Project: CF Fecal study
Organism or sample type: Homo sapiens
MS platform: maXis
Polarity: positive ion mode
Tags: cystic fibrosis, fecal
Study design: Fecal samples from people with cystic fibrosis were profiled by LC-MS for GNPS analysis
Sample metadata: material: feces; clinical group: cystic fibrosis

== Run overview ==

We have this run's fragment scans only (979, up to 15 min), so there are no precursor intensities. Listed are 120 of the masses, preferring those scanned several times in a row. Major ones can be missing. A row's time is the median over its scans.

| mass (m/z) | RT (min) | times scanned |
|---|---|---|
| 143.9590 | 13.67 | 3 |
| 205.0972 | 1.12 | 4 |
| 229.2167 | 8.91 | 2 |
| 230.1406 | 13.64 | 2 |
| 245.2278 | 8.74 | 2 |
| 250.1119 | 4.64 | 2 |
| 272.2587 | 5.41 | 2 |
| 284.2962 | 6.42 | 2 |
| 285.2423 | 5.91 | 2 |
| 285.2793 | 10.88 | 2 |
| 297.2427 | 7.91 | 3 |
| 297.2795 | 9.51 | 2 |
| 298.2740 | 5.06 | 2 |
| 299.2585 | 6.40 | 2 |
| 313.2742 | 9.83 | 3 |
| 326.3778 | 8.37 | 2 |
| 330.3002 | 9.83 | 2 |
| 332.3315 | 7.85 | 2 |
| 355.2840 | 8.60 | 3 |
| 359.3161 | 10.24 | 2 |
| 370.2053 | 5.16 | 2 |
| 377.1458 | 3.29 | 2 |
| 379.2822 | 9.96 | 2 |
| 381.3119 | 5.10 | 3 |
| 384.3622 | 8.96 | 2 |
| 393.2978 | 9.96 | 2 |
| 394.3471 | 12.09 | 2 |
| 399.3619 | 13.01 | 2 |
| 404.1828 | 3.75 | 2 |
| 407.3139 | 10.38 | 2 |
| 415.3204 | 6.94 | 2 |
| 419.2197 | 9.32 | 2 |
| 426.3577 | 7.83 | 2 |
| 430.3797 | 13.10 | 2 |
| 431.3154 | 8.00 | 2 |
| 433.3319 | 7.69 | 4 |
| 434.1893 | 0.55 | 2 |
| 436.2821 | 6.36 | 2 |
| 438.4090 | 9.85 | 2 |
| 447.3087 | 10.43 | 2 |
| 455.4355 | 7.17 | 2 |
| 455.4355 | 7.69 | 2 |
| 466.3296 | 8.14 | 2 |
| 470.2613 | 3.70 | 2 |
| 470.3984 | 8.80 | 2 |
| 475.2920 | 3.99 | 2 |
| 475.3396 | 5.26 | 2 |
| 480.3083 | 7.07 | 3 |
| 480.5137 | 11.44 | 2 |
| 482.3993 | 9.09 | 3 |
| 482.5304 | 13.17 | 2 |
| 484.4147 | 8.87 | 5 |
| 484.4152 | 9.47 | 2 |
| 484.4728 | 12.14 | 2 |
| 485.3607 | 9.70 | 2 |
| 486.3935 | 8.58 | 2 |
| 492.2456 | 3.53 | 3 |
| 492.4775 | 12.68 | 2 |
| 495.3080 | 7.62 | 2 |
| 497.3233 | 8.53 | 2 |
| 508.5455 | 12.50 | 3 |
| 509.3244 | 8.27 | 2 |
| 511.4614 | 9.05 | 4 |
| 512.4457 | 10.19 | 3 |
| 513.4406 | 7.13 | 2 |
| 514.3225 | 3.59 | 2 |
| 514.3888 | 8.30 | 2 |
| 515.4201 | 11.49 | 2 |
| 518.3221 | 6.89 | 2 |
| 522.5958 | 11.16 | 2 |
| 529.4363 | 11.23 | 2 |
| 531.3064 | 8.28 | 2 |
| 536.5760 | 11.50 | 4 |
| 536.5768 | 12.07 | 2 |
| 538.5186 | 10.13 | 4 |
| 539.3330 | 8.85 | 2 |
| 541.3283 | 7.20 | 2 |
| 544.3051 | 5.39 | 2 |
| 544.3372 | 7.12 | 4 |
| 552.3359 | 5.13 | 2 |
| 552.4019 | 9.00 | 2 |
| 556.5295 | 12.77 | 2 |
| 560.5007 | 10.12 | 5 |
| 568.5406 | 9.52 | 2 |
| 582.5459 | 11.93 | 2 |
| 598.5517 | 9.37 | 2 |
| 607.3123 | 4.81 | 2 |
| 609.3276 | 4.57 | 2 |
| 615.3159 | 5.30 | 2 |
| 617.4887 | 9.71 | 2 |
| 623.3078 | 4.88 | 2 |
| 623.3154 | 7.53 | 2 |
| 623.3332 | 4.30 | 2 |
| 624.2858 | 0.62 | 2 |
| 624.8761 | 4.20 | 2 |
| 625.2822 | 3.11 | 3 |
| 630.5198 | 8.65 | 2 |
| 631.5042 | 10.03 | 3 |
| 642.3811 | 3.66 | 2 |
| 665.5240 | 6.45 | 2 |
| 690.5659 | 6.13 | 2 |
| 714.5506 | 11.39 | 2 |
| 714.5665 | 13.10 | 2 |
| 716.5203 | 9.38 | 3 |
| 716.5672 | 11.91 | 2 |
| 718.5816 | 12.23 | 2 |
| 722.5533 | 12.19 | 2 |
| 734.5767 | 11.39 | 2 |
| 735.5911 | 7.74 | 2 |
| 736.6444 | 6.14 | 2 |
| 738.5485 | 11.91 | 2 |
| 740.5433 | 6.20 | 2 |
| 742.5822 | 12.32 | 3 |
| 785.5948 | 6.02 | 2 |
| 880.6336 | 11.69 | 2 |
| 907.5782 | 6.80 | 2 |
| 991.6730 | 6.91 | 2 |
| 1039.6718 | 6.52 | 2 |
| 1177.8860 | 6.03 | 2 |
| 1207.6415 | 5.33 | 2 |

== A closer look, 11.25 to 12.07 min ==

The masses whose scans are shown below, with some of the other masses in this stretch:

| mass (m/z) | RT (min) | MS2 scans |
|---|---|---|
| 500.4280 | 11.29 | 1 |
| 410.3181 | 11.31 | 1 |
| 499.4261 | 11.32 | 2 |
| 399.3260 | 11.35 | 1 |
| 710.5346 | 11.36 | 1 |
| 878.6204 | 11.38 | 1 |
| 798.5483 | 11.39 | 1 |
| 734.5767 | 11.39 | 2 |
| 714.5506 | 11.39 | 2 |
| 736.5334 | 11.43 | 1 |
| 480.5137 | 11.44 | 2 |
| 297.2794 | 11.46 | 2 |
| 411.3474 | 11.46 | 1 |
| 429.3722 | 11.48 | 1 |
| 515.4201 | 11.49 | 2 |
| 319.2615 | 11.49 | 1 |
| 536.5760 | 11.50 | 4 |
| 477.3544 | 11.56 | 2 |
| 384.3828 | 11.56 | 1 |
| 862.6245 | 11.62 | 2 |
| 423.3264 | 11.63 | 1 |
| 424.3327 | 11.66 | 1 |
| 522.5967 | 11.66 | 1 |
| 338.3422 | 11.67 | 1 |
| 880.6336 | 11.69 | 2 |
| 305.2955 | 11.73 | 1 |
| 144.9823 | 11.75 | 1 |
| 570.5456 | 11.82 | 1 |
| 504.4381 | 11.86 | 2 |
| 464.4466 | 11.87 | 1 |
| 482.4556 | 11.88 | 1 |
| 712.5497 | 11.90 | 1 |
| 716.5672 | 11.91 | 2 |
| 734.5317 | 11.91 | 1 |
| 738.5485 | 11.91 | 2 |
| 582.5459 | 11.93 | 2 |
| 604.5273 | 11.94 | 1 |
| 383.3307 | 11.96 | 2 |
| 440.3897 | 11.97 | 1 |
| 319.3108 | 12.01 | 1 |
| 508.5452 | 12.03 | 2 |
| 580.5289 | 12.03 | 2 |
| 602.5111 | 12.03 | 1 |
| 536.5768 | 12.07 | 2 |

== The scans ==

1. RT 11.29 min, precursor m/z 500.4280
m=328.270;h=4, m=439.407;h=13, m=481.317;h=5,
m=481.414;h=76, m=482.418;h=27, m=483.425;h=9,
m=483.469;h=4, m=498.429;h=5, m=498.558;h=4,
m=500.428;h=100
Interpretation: Ranked ion formulas (unconfirmed): C29H58NO5+ 0.69. Top candidate: [M+H]+ of C29H57NO5. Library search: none.

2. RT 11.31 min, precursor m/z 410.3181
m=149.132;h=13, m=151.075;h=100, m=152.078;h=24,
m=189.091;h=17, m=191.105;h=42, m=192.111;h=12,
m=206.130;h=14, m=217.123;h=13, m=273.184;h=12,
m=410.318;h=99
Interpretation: Small ions: 149.132 C11H17+. No formula scored well. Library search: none.

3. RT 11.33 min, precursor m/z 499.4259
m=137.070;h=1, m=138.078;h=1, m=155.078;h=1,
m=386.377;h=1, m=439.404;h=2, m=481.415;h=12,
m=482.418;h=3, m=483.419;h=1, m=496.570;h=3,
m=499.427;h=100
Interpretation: Losses from the precursor: H2O to 481.415, C2H4O2 to 439.404. Ranked ion formulas (unconfirmed): C32H55N2O2+ 0.92. Top candidate: [M+H]+ of C32H54N2O2. If C32H55N2O2+: fragment formulas: 481.415 C32H53N2O+, 439.404 C30H51N2+, 386.377 C27H48N+, 137.070 C7H9N2O+. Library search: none.

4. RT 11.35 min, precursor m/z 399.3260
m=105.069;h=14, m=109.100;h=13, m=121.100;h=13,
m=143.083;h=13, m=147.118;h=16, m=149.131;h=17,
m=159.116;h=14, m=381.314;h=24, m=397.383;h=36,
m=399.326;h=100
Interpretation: Best ion formula, uncertain: C27H43O2+.

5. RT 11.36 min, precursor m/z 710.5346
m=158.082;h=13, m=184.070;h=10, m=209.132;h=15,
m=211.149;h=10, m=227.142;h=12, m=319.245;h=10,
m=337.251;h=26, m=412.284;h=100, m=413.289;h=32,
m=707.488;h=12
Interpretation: C44H72NO6+; most likely C44H71NO6 as [M+H]+. No structure assigned. Likely class: Steroids and steroid derivatives. This scan alone may not settle the call.
Structure candidates for C44H71NO6 [M+H]+, most likely first: CCCCCC=CCC=CCC=CCCCCC(=O)OC1CCC2(C)C(CCC3C2CC(O)C2(C)C(C(C)CCC(=O)NCC(=O)O)CCC32)C1 (in silico) 13%; not listed 87%
Assigned peaks: 412.284: C26H38NO3+; 337.251: C24H33O+; 227.142: C16H19O+; 211.149: C16H19+; 209.132: C16H17+

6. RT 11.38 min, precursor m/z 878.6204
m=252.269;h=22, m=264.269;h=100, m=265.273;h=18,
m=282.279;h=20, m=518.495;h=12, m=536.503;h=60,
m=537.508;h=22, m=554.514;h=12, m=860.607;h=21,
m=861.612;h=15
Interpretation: A weak lead: Hex2Cer 34:1;O3, C46H87NO14, [M+H]+.
Assigned peaks: 861.612: C46H87NO13+•; 860.607: C46H86NO13+ loss of H2O; 554.514: C34H68NO4+; 536.503: C34H66NO3+; 518.495: C34H64NO2+; 282.279: C18H36NO+; 264.269: C18H34N+; 252.269: C17H34N+

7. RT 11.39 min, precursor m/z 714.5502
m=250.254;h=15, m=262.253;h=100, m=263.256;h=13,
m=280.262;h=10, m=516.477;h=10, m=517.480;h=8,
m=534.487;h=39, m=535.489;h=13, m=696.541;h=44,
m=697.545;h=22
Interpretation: A weak lead: HexCer 34:2;O3, C40H75NO9, [M+H]+.
Assigned peaks: 696.541: C40H74NO8+ loss of H2O; 534.487: C34H64NO3+ loss of C6H12O6; 516.477: C34H62NO2+ loss of C6H14O7; 280.262: C18H34NO+; 262.253: C18H32N+; 250.254: C17H32N+

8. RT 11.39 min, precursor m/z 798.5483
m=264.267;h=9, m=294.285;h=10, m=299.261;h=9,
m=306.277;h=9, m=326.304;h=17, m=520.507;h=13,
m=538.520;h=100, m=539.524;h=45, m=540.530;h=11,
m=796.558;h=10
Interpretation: A weak lead: PI-Cer 34:0;O3, C40H80NO12P, [M+H]+.
Assigned peaks: 538.520: C34H68NO3+; 520.507: C34H66NO2+; 326.304: C20H40NO2+; 264.267: C18H34N+

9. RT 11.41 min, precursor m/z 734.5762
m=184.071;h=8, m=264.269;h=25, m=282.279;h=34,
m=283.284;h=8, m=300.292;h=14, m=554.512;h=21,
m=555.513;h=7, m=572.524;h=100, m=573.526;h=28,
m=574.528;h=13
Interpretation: C40H80NO10+; most likely C40H79NO10 as [M+H]+. No structure assigned. Likely class: Sphingolipids.
Assigned peaks: 572.524: C34H70NO5+ loss of C6H10O5; 554.512: C34H68NO4+ loss of C6H12O6; 300.292: C18H38NO2+; 282.279: C18H36NO+; 264.269: C18H34N+

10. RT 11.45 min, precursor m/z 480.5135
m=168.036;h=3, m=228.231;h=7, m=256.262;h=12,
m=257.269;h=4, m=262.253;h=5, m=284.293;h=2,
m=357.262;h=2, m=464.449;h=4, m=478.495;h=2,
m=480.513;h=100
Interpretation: C32H66NO+; most likely C32H65NO as [M+H]+. No structure assigned.
Structure candidates for C32H65NO [M+H]+, most likely first: N-octadecyltetradecanamide, CCCCCCCCCCCCCCCCCCNC(=O)CCCCCCCCCCCCC 28%; N-hexadecylhexadecanamide, CCCCCCCCCCCCCCCCNC(=O)CCCCCCCCCCCCCCC 24%; N-tetradecyloctadecanamide, CCCCCCCCCCCCCCCCCC(=O)NCCCCCCCCCCCCCC 7%; not listed 41%
Assigned peaks: 480.513: C32H66NO+ (precursor); 284.293: C18H38NO+ loss of C14H28; 256.262: C16H34NO+; 228.231: C14H30NO+

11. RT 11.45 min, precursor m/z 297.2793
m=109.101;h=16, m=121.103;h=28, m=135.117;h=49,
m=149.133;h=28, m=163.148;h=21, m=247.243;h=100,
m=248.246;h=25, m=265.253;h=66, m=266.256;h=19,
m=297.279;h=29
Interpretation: C19H37O2+; most likely C19H36O2 as [M+H]+. No structure assigned. Likely class: Fatty Acyls.
Assigned peaks: 297.279: C19H37O2+ (precursor); 265.253: C18H33O+ loss of CH4O; 247.243: C18H31+; 163.148: C12H19+; 149.133: C11H17+; 135.117: C10H15+; 109.101: C8H13+ loss of C11H24O2

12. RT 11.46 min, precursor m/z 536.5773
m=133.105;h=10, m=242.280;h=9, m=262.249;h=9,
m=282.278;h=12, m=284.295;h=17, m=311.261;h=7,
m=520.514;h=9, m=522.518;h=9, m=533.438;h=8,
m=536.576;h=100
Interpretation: Best ion formula, uncertain: C36H74NO+.

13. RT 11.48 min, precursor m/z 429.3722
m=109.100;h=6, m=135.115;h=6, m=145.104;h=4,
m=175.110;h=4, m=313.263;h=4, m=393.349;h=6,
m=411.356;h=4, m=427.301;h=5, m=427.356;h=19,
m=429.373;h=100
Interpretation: Composition C29H49O2+; not identified further.

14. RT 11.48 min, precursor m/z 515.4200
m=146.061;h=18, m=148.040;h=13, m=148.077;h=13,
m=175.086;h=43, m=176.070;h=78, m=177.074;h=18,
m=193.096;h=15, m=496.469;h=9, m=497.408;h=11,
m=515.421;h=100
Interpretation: C32H55N2O3+; most likely C32H54N2O3 as [M+H]+. No structure assigned. Likely class: Indoles and derivatives.
Structure candidates for C32H54N2O3 [M+H]+, most likely first: CCCCCCCCCCCCCCCCCCCCCC(=O)NCCc1c[nH]c2ccc(O)c(O)c12 (in silico) 9%; CCCCCCCCCCCCCCCCCCCCCC(=O)NCCc1c[nH]c2cc(O)c(O)cc12 (in silico) 4%; CCCCCCCCCCCCCCCCCCCCCC(=O)NCCC1C(=O)Nc2ccc(O)cc21 (in silico) 3%; CCCCCCCCCCCCCCCCCCCCCC(=O)NCCc1c[nH]c2c(O)cc(O)cc12 (in silico) 3%; not listed 81%
Assigned peaks: 515.421: C32H55N2O3+ (precursor); 497.408: C32H53N2O2+ loss of H2O; 193.096: C10H13N2O2+; 176.070: C10H10NO2+; 175.086: C10H11N2O+; 148.077: C9H10NO+; 148.040: C8H6NO2+; 146.061: C9H8NO+

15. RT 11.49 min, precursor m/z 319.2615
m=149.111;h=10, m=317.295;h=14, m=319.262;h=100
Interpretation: Elutes with scan 11, and the two masses fit one molecule, C19H36O2, as [M+H]+ there and [M+Na]+ here. That would make the ion C19H36NaO2+.

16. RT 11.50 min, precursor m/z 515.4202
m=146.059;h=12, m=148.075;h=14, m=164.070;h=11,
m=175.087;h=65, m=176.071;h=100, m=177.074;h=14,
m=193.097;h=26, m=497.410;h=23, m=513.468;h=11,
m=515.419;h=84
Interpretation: C32H55N2O3+; most likely C32H54N2O3 as [M+H]+. No structure assigned. Likely class: Indoles and derivatives.
Structure candidates for C32H54N2O3 [M+H]+, most likely first: CCCCCCCCCCCCCCCCCCCCCC(=O)NCCc1c[nH]c2ccc(O)c(O)c12 (in silico) 9%; CCCCCCCCCCCCCCCCCCCCCC(=O)NCCc1c[nH]c2cc(O)c(O)cc12 (in silico) 4%; CCCCCCCCCCCCCCCCCCCCCC(=O)NCCC1C(=O)Nc2ccc(O)cc21 (in silico) 3%; CCCCCCCCCCCCCCCCCCCCCC(=O)NCCc1c[nH]c2c(O)cc(O)cc12 (in silico) 3%; not listed 81%
Assigned peaks: 515.419: C32H55N2O3+ (precursor); 497.410: C32H53N2O2+ loss of H2O; 193.097: C10H13N2O2+; 176.071: C10H10NO2+; 175.087: C10H11N2O+; 164.070: C9H10NO2+; 148.075: C9H10NO+; 146.059: C9H8NO+

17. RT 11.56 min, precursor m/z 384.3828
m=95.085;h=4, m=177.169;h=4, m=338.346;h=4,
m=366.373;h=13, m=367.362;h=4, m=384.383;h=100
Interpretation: Tentatively NAE 22:0, CCCCCCCCCCCCCCCCCCCCCC(=O)NCCO or a related isomer (C24H49NO2, [M+H]+).
Assigned peaks: 384.383: C24H50NO2+ (precursor); 366.373: C24H48NO+ loss of H2O; 95.085: C7H11+

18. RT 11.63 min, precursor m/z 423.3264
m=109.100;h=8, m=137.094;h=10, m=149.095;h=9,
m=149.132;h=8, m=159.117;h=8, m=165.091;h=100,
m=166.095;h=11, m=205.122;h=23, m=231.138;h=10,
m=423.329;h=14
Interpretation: Best ion formula, uncertain: C29H43O2+. Likely class: Prenol lipids.
Structure candidates, most likely first: Vatiquinone, CC(C)=CCCC(C)=CCCC(C)=CCCC(C)(O)CCC1=C(C)C(=O)C(C)=C(C)C1=O as [M+H-H2O]+ 7%; CC(C=CC1C(C)CCCC1(C)C)=CC=CC1(C)CCc2c(C)c(O)c(C)c(C)c2O1 as [M+H]+ 6%; CC(C)=CCCC(C)=CCCC(C)=CC=CC1(C)CCc2c(C)c(O)c(C)c(C)c2O1 as [M+H]+ (in silico) 4%; not listed 83%
Assigned peaks: 423.329: C29H43O2+ (precursor); 231.138: C15H19O2+ loss of C14H24; 205.122: C13H17O2+; 165.091: C10H13O2+; 159.117: C12H15+; 149.132: C11H17+; 149.095: C10H13O+

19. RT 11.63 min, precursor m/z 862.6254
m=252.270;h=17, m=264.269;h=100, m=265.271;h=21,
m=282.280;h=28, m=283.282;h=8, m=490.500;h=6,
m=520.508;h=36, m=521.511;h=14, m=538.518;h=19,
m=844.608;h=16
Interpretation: C46H87NO13, seen as [M+H]+: Hex2Cer 18:1;O2/16:0. Compound class: dihexosylceramide.
Assigned peaks: 538.518: C34H68NO3+; 520.508: C34H66NO2+; 490.500: C33H64NO+; 282.280: C18H36NO+; 264.269: C18H34N+

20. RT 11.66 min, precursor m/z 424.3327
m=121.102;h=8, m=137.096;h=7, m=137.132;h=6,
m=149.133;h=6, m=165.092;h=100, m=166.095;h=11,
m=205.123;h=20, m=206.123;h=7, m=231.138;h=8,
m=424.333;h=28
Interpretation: Small ions: 149.133 C11H17+, 137.132 C10H17+. No formula scored well. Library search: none. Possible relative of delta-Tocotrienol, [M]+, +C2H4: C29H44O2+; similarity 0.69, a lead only.

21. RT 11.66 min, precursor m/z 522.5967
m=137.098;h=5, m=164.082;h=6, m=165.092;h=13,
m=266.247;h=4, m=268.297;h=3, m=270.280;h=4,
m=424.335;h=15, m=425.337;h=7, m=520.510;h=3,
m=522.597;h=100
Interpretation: Composition C36H76N+; not identified further. This scan alone may not settle the call.

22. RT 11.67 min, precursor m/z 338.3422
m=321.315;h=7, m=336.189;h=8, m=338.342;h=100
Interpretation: Best ion formula, uncertain: C22H44NO+. May be an in-source fragment.

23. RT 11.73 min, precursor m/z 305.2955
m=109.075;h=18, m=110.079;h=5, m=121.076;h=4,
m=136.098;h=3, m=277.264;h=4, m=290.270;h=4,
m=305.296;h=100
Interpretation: Composition C20H37N2+; not identified further.
Assigned peaks: 305.296: C20H37N2+ (precursor); 290.270: C19H34N2+•; 277.264: C18H33N2+ loss of C2H4; 121.076: C7H9N2+ loss of C13H28; 109.075: C6H9N2+ loss of C14H28

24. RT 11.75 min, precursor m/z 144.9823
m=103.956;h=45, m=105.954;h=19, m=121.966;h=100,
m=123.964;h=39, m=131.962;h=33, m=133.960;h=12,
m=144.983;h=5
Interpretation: Reads as inorganic or metal-containing ion.

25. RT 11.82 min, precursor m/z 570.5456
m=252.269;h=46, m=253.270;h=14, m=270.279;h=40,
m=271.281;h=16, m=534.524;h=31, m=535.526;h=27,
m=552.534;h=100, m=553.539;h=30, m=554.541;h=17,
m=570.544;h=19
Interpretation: C35H72NO4+; most likely C35H71NO4 as [M+H]+. No structure assigned. Likely class: Sphingolipids.
Assigned peaks: 570.544: C35H72NO4+ (precursor); 552.534: C35H70NO3+ loss of H2O; 534.524: C35H68NO2+ loss of 2 H2O; 270.279: C17H36NO+; 252.269: C17H34N+

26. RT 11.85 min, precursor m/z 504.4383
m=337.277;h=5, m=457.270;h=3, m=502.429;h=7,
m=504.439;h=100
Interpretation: Composition C30H59NNaO3+; not identified further. Another ion of the same compound would help confirm this.

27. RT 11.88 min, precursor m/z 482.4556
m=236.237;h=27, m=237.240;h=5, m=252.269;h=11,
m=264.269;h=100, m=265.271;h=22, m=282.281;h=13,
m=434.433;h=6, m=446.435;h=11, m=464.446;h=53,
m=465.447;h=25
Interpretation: Level 3: Cer 18:1;O2/12:0 | C30H59NO3 | [M+H]+. Double-bond positions are not determined.
Assigned peaks: 464.446: C30H58NO2+ loss of H2O; 446.435: C30H56NO+ loss of 2 H2O; 434.433: C29H56NO+ loss of CH4O2; 282.281: C18H36NO+; 264.269: C18H34N+; 252.269: C17H34N+; 236.237: C16H30N+

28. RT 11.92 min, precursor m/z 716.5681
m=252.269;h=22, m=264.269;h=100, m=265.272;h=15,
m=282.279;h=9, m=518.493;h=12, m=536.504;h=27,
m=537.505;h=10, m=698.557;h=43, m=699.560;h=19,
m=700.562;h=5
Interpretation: C40H78NO9+; most likely C40H77NO9 as [M+H]+. No structure assigned. Likely class: Sphingolipids.
Assigned peaks: 698.557: C40H76NO8+ loss of H2O; 536.504: C34H66NO3+ loss of C6H12O6; 518.493: C34H64NO2+ loss of C6H14O7; 282.279: C18H36NO+; 264.269: C18H34N+; 252.269: C17H34N+

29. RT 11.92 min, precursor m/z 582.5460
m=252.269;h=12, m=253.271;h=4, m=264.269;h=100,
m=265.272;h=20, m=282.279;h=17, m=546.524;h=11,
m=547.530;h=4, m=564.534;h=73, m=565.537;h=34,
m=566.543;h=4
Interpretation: C36H72NO4+; most likely C36H71NO4 as [M+H]+. No structure assigned. Likely class: Sphingolipids.
Assigned peaks: 564.534: C36H70NO3+ loss of H2O; 546.524: C36H68NO2+ loss of 2 H2O; 282.279: C18H36NO+; 264.269: C18H34N+; 252.269: C17H34N+

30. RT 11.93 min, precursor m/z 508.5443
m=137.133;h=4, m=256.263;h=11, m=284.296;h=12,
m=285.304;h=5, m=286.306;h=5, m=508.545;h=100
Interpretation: C34H70NO+; most likely C34H69NO as [M+H]+. No structure assigned. Likely class: Fatty Acyls.
Structure candidates for C34H69NO [M+H]+, most likely first: N-hexadecyloctadecanamide, CCCCCCCCCCCCCCCCCC(=O)NCCCCCCCCCCCCCCCC 43%; N-octadecylhexadecanamide, CCCCCCCCCCCCCCCCCCNC(=O)CCCCCCCCCCCCCCC 29%; not listed 28%
Assigned peaks: 508.545: C34H70NO+ (precursor); 284.296: C18H38NO+; 256.263: C16H34NO+; 137.133: C10H17+

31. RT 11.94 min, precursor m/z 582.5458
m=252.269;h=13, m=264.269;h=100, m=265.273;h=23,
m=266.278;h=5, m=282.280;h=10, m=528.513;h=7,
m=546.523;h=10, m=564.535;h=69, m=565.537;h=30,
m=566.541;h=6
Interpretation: C36H72NO4+; most likely C36H71NO4 as [M+H]+. No structure assigned. Likely class: Sphingolipids.
Assigned peaks: 564.535: C36H70NO3+ loss of H2O; 546.523: C36H68NO2+ loss of 2 H2O; 528.513: C36H66NO+ loss of 3 H2O; 282.280: C18H36NO+; 264.269: C18H34N+; 252.269: C17H34N+

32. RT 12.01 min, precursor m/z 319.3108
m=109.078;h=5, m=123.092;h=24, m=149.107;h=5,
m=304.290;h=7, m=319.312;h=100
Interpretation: Composition C21H39N2+; not identified further.
Assigned peaks: 319.312: C21H39N2+ (precursor); 149.107: C9H13N2+ loss of C12H26; 123.092: C7H11N2+ loss of C14H28

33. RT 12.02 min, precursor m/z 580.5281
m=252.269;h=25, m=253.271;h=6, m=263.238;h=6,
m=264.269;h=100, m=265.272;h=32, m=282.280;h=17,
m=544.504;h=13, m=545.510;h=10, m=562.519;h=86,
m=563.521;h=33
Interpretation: C36H70NO4+; most likely C36H69NO4 as [M+H]+. No structure assigned. Likely class: Sphingolipids.
Assigned peaks: 562.519: C36H68NO3+ loss of H2O; 282.280: C18H36NO+; 264.269: C18H34N+; 263.238: C18H31O+; 252.269: C17H34N+

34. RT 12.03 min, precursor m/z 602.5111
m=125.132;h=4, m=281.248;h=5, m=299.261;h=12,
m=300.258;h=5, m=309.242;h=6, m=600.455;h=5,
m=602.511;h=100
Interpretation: Comes out with scan 33, and together they fit one molecule, C36H69NO4, as [M+H]+ there and [M+Na]+ here. Lipid Cer 36:2;O3 (C36H69NO4, [M+Na]+); chains and positions are not fixed. Another ion of the same compound would help confirm this.
Assigned peaks: 602.511: C36H69NNaO4+ (precursor); 309.242: C19H33O3+; 299.261: C21H33N+•; 281.248: C18H33O2+; 125.132: C9H17+

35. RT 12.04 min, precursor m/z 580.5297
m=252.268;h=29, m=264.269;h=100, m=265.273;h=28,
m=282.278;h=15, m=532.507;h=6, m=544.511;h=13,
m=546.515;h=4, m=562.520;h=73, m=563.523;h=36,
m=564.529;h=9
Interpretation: Appears at about the same time as scan 34, and the two masses fit one molecule, C36H69NO4, as [M+Na]+ there and [M+H]+ here. That would make the ion C36H70NO4+.
Assigned peaks: 562.520: C36H68NO3+ loss of H2O; 544.511: C36H66NO2+ loss of 2 H2O; 532.507: C35H66NO2+ loss of CH4O2; 282.278: C18H36NO+; 264.269: C18H34N+; 252.268: C17H34N+

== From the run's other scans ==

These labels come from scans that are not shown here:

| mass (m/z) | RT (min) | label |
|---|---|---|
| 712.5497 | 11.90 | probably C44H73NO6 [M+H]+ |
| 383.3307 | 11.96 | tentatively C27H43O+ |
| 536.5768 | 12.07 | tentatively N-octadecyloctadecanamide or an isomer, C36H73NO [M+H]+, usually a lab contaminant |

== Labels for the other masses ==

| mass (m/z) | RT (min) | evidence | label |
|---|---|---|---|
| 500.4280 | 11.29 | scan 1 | unknown |
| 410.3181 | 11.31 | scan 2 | unknown |
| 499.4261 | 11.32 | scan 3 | unknown |
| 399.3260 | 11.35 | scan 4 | tentatively C27H43O2+ |
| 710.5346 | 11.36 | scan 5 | probably C44H71NO6 [M+H]+ |
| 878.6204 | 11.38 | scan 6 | tentatively Hex2Cer 34:1;O3, C46H87NO14 [M+H]+ |
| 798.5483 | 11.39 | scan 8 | tentatively PI-Cer 34:0;O3, C40H80NO12P [M+H]+ |
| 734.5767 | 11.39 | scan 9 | probably C40H79NO10 [M+H]+ |
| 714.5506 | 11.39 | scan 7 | tentatively HexCer 34:2;O3, C40H75NO9 [M+H]+ |
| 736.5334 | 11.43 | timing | probably [M+Na]+ of the molecule that gives 714.5506 (tentatively HexCer 34:2;O3) |
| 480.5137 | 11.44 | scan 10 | probably C32H65NO [M+H]+ |
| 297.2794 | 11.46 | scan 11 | probably C19H36O2 [M+H]+ |
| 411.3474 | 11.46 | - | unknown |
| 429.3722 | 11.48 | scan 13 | probably C29H49O2+ |
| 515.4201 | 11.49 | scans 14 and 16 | probably C32H54N2O3 [M+H]+ |
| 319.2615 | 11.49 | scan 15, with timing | probably [M+Na]+ of the molecule that gives 297.2794 (C19H36O2) |
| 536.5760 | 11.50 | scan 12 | tentatively C36H74NO+ |
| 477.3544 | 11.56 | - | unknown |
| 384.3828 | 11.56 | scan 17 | tentatively NAE 22:0 or an isomer, C24H49NO2 [M+H]+ |
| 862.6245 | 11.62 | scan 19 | putatively Hex2Cer 18:1;O2/16:0, C46H87NO13 [M+H]+ |
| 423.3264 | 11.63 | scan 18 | tentatively C29H43O2+ |
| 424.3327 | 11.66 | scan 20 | unknown |
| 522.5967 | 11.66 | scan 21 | probably C36H76N+ |
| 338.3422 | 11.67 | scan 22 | tentatively C22H44NO+ |
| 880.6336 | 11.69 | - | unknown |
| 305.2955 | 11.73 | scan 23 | C20H37N2+ |
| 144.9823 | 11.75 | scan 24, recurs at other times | probably an inorganic or metal-containing ion (perhaps background, or a peak's tail) |
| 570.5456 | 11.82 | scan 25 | probably C35H71NO4 [M+H]+ |
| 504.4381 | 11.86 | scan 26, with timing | probably [M+Na]+ of the molecule that gives 482.4556 (Cer 18:1;O2/12:0) |
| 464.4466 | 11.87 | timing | probably [M+H-H2O]+ of the molecule that gives 482.4556 (Cer 18:1;O2/12:0) |
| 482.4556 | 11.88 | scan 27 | Cer 18:1;O2/12:0, C30H59NO3 [M+H]+ |
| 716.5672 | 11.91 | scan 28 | probably C40H77NO9 [M+H]+ |
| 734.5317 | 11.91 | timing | probably [M+Na]+ of the molecule that gives 712.5497 (C44H73NO6) |
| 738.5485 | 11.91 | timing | probably [M+Na]+ of the molecule that gives 716.5672 (C40H77NO9) |
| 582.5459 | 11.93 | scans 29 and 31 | probably C36H71NO4 [M+H]+ |
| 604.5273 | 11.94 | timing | probably [M+Na]+ of the molecule that gives 582.5459 (C36H71NO4) |
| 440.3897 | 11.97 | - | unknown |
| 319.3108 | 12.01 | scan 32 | C21H39N2+ |
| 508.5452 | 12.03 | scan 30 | probably C34H69NO [M+H]+ |
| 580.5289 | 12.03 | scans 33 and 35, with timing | probably [M+H]+ of the molecule that gives 602.5111 (likely Cer 36:2;O3) |
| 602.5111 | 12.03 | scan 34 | likely Cer 36:2;O3, C36H69NO4 [M+Na]+ |

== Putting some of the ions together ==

- At 11.39 min, 2 masses probably come from one molecule, tentatively HexCer 34:2;O3 (C40H75NO9): 714.5506 [M+H]+ and 736.5334 [M+Na]+.
- At 11.46 min, 2 masses probably come from one molecule, C19H36O2: 297.2794 [M+H]+ and 319.2615 [M+Na]+.
- At 11.88 min, 3 masses probably come from one molecule, Cer 18:1;O2/12:0 (C30H59NO3): 482.4556 [M+H]+, 504.4381 [M+Na]+ and 464.4466 [M+H-H2O]+.
- At 11.90 min, 2 masses probably come from one molecule, C44H73NO6: 712.5497 [M+H]+ and 734.5317 [M+Na]+.
- At 11.91 min, 2 masses probably come from one molecule, C40H77NO9: 716.5672 [M+H]+ and 738.5485 [M+Na]+.
- At 11.93 min, 2 masses probably come from one molecule, C36H71NO4: 582.5459 [M+H]+ and 604.5273 [M+Na]+.
- At 12.03 min, 2 masses probably come from one molecule, likely Cer 36:2;O3 (C36H69NO4): 602.5111 [M+Na]+ and 580.5289 [M+H]+.